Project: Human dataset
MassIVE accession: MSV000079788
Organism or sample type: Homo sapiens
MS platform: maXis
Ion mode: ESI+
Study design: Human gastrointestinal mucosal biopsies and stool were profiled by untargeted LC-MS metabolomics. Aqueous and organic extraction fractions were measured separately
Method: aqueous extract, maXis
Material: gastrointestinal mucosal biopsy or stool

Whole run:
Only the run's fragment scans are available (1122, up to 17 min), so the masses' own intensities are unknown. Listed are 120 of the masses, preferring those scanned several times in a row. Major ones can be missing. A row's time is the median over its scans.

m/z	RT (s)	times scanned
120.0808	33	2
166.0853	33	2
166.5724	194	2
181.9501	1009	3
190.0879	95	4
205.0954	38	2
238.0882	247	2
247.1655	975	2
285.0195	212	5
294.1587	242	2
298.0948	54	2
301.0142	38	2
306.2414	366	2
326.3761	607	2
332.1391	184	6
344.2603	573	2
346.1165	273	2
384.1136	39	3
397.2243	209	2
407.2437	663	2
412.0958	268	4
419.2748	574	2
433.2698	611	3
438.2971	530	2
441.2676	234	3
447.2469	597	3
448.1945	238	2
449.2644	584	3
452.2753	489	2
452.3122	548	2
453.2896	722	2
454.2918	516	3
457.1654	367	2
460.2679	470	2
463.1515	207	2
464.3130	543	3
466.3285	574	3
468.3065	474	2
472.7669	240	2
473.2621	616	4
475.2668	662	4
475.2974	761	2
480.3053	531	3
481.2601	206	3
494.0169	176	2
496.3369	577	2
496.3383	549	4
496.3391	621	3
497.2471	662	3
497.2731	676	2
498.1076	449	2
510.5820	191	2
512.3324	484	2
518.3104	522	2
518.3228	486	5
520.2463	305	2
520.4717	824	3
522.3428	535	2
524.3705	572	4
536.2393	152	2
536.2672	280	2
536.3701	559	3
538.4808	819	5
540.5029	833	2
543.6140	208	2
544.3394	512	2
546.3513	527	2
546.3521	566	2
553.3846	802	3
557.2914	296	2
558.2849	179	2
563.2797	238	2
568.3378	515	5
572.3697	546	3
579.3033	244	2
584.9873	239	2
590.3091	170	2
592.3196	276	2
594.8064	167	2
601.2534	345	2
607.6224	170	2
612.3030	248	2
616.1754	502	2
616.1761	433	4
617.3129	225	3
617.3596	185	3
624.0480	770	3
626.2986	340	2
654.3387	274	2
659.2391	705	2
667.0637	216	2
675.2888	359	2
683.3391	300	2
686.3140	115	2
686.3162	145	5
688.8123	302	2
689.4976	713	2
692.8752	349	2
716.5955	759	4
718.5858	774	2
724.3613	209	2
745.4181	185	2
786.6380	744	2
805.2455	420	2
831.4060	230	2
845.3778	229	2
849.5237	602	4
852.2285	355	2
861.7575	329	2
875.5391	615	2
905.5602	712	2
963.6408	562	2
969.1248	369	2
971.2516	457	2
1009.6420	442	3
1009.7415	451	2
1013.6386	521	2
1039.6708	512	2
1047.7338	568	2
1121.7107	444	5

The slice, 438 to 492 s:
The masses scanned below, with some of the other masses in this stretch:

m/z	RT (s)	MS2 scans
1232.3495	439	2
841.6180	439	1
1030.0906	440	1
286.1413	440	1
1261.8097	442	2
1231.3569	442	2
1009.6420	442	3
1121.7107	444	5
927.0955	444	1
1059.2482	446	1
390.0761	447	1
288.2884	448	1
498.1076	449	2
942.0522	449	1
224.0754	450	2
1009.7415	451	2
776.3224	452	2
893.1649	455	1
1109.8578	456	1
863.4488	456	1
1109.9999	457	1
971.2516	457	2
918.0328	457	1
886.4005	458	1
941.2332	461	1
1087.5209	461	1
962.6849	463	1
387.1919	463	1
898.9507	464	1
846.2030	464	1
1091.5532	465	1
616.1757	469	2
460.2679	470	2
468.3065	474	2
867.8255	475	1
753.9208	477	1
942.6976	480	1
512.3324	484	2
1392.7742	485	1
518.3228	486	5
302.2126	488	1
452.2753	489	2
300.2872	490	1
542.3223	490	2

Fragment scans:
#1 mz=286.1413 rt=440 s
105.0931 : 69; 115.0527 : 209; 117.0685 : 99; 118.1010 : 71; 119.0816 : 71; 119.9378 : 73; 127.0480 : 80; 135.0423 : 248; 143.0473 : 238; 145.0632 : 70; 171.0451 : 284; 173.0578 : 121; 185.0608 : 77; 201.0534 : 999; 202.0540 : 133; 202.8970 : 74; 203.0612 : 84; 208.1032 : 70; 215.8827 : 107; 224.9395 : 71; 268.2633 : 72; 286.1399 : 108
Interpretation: The ion is C17H20NO3+. Likely class: Benzodioxoles.
Assigned peaks: 286.1399 = C17H20NO3+ (precursor) | 201.0534 = C12H9O3+ (loss of C5H11N) | 173.0578 = C11H9O2+ | 145.0632 = C10H9O+ | 143.0473 = C10H7O+ | 135.0423 = C8H7O2+ | 117.0685 = C9H9+ | 115.0527 = C9H7+

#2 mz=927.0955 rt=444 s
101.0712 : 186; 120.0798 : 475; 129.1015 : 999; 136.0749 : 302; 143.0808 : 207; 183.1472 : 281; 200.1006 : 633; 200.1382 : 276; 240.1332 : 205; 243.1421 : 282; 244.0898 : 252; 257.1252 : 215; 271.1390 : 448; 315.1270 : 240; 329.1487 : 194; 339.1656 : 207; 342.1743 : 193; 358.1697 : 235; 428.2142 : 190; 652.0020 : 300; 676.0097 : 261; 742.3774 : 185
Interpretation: By mass alone: 101.0712 C4H9N2O+.

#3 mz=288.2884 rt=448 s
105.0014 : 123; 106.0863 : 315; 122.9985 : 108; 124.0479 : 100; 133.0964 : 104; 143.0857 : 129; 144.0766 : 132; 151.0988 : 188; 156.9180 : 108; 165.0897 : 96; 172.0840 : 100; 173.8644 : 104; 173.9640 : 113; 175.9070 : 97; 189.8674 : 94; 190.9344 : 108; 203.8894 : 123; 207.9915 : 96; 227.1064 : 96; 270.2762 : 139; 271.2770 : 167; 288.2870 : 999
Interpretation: Tentative composition C17H38NO2+.

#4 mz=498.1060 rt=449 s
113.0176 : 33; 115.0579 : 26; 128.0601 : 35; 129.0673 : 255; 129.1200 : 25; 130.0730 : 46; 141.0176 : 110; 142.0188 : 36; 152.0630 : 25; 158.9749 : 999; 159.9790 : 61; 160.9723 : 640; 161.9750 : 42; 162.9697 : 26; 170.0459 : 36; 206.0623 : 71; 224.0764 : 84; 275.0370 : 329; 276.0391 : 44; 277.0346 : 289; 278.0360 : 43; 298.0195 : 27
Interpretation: Tentative composition C23H26Cl2NO7+.
Assigned peaks: 275.0370 = C16H13Cl2+ | 224.0764 = C7H14NO7+ | 206.0623 = C7H12NO6+ | 160.9723 = C4HO7+ | 158.9749 = C7H5Cl2+ | 141.0176 = C6H5O4+ | 129.0673 = C10H9+

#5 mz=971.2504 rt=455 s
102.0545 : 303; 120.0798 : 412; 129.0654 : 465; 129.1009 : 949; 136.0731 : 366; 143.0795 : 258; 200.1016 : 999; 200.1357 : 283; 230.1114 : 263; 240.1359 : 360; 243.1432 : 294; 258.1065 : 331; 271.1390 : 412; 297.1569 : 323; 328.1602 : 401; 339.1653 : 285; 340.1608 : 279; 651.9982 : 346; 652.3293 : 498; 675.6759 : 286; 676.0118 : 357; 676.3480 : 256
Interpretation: By mass alone: 102.0545 C4H8NO2+.

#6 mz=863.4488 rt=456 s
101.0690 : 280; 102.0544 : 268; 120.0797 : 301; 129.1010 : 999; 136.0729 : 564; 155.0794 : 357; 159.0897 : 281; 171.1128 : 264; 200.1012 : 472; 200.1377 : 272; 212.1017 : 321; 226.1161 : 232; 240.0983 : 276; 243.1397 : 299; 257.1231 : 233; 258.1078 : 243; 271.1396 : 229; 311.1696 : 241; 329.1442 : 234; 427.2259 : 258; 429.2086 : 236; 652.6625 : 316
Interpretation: By mass alone: 102.0544 C4H8NO2+, 101.0690 C4H9N2O+.

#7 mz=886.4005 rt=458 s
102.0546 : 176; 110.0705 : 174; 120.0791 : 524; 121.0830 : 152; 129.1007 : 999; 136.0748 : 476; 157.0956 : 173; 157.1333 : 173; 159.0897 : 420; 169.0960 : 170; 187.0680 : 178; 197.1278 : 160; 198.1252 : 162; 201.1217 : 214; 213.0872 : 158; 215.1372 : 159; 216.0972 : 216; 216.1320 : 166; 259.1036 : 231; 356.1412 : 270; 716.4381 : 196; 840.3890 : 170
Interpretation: Losses from the precursor: CH2O2 to 840.3890. By mass alone: 102.0546 C4H8NO2+.

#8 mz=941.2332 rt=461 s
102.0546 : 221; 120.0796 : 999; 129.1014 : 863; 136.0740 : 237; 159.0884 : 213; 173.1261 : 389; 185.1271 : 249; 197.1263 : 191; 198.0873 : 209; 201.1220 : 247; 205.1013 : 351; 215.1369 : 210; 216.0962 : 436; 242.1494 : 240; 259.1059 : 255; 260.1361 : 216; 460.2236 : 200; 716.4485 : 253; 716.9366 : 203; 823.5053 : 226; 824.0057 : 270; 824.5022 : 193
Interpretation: By mass alone: 102.0546 C4H8NO2+.

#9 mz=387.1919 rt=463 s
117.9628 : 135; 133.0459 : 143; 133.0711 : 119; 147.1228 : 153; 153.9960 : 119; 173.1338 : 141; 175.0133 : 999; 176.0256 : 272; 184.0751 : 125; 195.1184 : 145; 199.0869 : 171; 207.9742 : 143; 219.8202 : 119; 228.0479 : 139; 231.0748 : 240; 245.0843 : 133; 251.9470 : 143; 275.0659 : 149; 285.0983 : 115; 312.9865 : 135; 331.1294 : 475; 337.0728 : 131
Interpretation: Likely formula C21H26N2O5 ([M+H]+, ion C21H27N2O5+). A better scan would help confirm this.
Assigned peaks: 331.1294 = C17H19N2O5+ (loss of C4H8) | 285.0983 = C19H13N2O+ | 275.0659 = C13H11N2O5+ | 231.0748 = C12H11N2O3+ | 199.0869 = C12H11N2O+ | 184.0751 = C12H10NO+

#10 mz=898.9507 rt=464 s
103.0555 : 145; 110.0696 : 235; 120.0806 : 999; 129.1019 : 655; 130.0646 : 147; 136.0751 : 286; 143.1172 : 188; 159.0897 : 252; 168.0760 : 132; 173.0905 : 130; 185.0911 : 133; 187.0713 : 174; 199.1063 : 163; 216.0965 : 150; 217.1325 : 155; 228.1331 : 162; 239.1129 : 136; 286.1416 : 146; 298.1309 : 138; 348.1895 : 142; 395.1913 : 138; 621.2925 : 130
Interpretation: By mass alone: 130.0646 C9H8N+.

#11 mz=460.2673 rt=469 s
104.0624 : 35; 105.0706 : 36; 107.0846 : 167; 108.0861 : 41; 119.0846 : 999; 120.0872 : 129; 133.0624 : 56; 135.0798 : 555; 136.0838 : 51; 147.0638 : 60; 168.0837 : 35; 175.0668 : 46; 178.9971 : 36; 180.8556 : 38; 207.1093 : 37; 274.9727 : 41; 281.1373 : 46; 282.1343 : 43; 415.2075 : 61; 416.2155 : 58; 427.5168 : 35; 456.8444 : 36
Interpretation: The ion is C26H38NO6+. A better scan would help confirm this.
Assigned peaks: 415.2075 = C24H31O6+ (loss of C2H7N) | 282.1343 = C14H20NO5+ | 281.1373 = C15H21O5+ | 147.0638 = C6H11O4+ | 135.0798 = C9H11O+ | 133.0624 = C9H9O+ | 119.0846 = C9H11+ | 107.0846 = C8H11+

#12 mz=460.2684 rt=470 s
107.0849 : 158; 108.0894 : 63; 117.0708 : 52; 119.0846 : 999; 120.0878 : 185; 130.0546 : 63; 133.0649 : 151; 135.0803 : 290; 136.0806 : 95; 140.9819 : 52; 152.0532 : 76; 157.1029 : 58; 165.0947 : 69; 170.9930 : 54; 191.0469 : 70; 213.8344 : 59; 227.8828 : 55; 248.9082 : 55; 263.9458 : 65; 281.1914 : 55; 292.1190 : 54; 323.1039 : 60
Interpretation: The ion is C26H38NO6+.
Assigned peaks: 292.1190 = C15H18NO5+ | 281.1914 = C13H29O6+ | 152.0532 = C4H10NO5+ | 135.0803 = C9H11O+ | 133.0649 = C9H9O+ | 119.0846 = C9H11+ | 117.0708 = C9H9+ | 107.0849 = C8H11+

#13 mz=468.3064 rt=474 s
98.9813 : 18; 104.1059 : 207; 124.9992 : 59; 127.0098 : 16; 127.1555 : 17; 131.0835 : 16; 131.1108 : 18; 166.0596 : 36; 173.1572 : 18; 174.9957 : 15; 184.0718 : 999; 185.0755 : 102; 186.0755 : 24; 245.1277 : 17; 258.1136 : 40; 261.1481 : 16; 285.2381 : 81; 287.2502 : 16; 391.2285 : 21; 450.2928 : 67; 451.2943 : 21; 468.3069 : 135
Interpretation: Lipid: LPC 14:0 (C22H46NO7P, [M+H]+).
Assigned peaks: 468.3069 = C22H47NO7P+ (precursor) | 450.2928 = C22H45NO6P+ (loss of H2O) | 285.2381 = C17H33O3+ | 184.0718 = C5H15NO4P+ | 124.9992 = C2H6O4P+ | 104.1059 = C5H14NO+

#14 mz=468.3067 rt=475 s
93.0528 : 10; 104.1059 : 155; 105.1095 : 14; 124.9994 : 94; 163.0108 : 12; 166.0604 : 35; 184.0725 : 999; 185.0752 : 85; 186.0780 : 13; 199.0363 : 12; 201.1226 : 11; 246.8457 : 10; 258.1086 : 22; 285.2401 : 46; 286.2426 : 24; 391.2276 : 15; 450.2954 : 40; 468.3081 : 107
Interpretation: Level 3: LPC 14:0 | C22H46NO7P | [M+H]+. The spectrum gives chain length, not branching or attachment site.
Assigned peaks: 468.3081 = C22H47NO7P+ (precursor) | 285.2401 = C17H33O3+ | 124.9994 = C2H6O4P+ | 104.1059 = C5H14NO+

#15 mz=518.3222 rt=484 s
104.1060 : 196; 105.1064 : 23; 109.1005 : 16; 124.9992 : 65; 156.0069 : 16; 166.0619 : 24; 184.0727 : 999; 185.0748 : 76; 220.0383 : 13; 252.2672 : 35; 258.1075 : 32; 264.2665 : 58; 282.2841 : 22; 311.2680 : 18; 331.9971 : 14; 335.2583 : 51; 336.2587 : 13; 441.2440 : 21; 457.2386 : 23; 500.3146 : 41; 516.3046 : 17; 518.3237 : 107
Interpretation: [M+H]+ of LPC 18:3, C26H48NO7P (rule-based lipid annotation).
Assigned peaks: 518.3237 = C26H49NO7P+ (precursor) | 500.3146 = C26H47NO6P+ (loss of H2O) | 264.2665 = C18H34N+ | 124.9992 = C2H6O4P+ | 104.1060 = C5H14NO+

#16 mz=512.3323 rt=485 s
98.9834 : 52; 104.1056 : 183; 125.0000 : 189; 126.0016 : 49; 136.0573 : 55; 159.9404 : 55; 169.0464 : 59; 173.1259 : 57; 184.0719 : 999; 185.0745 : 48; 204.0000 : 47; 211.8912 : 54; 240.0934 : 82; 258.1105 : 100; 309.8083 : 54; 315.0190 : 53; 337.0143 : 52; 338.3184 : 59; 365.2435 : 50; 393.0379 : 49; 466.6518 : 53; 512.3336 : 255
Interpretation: Tentative composition C24H51NO8P+. Likely class: Glycerophospholipids.
Assigned peaks: 512.3336 = C24H51NO8P+ (precursor) | 365.2435 = C18H38O5P+ | 184.0719 = C5H15NO4P+ | 125.0000 = C2H6O4P+ | 104.1056 = C5H14NO+ | 98.9834 = H4O4P+

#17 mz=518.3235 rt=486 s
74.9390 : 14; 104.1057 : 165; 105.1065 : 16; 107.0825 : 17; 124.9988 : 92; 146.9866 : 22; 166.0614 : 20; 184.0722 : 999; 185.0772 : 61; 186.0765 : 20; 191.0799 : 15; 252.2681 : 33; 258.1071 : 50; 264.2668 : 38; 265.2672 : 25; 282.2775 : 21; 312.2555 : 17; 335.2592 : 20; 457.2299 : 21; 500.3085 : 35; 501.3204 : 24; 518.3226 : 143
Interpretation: Fragments are those of a lysophosphatidylcholine. Mass fits LPC 18:3, C26H48NO7P, as [M+H]+. The chain is known only by its carbons and double bonds.
Assigned peaks: 518.3226 = C26H49NO7P+ (precursor) | 258.1071 = C8H21NO6P+ | 184.0722 = C5H15NO4P+ | 124.9988 = C2H6O4P+ | 104.1057 = C5H14NO+

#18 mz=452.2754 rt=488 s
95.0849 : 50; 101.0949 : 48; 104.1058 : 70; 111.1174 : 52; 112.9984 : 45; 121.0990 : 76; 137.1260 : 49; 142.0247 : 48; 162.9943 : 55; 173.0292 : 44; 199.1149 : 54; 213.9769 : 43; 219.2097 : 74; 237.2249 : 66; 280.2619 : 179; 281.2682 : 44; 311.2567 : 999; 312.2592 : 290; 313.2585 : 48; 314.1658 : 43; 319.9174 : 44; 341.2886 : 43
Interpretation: lysophosphatidylethanolamine; LPE 16:1; C21H42NO7P; [M+H]+. Double-bond position and branching are not determined.
Assigned peaks: 311.2567 = C19H35O3+ | 280.2619 = C18H34NO+ | 219.2097 = C16H27+ | 142.0247 = C2H9NO4P+ | 121.0990 = C9H13+ | 112.9984 = CH6O4P+ | 111.1174 = C8H15+ | 101.0949 = C6H13O+ | 95.0849 = C7H11+

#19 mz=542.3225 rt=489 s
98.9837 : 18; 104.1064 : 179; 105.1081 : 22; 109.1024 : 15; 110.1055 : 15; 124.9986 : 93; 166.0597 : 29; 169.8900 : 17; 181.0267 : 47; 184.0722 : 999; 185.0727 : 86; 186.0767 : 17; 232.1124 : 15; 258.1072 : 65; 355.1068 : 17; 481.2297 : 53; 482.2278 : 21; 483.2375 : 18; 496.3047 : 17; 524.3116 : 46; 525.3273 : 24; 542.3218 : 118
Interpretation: LPC 20:5, C28H48NO7P, [M+H]+; lysophosphatidylcholine by its class-specific fragments.
Assigned peaks: 542.3218 = C28H49NO7P+ (precursor) | 524.3116 = C28H47NO6P+ (loss of H2O) | 258.1072 = C8H21NO6P+ | 184.0722 = C5H15NO4P+ | 124.9986 = C2H6O4P+ | 104.1064 = C5H14NO+

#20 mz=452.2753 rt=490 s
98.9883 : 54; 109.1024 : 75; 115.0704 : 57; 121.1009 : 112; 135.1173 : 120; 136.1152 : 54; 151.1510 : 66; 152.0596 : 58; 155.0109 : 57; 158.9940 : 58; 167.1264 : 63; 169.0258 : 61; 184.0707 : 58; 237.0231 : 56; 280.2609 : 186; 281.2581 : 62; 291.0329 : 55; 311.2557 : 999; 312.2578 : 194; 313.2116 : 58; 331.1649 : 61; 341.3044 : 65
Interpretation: The ion is C21H43NO7P+. Likely class: Glycerophospholipids.
Assigned peaks: 313.2116 = C14H34O5P+ | 311.2557 = C19H35O3+ | 280.2609 = C18H34NO+ | 184.0707 = C5H15NO4P+ | 135.1173 = C10H15+ | 121.1009 = C9H13+

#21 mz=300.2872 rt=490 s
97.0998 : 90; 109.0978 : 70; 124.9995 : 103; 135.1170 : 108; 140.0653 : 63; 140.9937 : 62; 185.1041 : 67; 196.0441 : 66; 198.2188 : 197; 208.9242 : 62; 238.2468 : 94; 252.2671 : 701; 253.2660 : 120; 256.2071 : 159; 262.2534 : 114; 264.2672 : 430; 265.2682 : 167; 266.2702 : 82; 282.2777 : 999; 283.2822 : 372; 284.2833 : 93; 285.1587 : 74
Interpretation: C18H37NO2, [M+H]+: SPB 18:1;O2 or an isomer (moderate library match). Only the carbons, unsaturation and extra oxygens of the chain are known. Belongs to sphingoid base.
Assigned peaks: 282.2777 = C18H36NO+ (loss of H2O) | 264.2672 = C18H34N+ (loss of 2 H2O) | 252.2671 = C17H34N+ (loss of CH4O2) | 198.2188 = C13H28N+ | 135.1170 = C10H15+ | 97.0998 = C7H13+

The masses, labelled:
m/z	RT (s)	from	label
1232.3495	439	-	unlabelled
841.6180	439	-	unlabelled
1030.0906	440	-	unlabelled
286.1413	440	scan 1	C17H20NO3+
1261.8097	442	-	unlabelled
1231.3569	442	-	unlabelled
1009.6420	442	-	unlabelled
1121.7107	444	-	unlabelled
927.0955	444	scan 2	unlabelled
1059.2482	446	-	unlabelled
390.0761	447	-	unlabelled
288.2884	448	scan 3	tentatively C17H38NO2+
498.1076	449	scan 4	tentatively C23H26Cl2NO7+
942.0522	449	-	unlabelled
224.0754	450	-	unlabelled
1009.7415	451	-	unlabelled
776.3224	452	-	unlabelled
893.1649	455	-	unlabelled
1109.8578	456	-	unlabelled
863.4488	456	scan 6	unlabelled
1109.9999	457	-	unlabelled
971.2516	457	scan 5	unlabelled
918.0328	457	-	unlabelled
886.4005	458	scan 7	unlabelled
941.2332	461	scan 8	unlabelled
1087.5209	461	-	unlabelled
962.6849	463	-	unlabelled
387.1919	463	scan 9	probably C21H26N2O5 [M+H]+
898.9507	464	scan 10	unlabelled
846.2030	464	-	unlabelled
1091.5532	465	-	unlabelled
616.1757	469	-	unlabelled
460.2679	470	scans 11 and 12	probably C26H38NO6+
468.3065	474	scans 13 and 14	LPC 14:0, C22H46NO7P [M+H]+
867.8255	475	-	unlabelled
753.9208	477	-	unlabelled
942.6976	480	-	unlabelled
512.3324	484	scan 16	tentatively C24H51NO8P+
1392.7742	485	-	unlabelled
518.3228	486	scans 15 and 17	LPC 18:3, C26H48NO7P [M+H]+
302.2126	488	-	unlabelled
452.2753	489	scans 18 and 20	LPE 16:1, C21H42NO7P [M+H]+
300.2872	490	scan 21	tentatively SPB 18:1;O2 or an isomer, C18H37NO2 [M+H]+
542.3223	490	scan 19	LPC 20:5, C28H48NO7P [M+H]+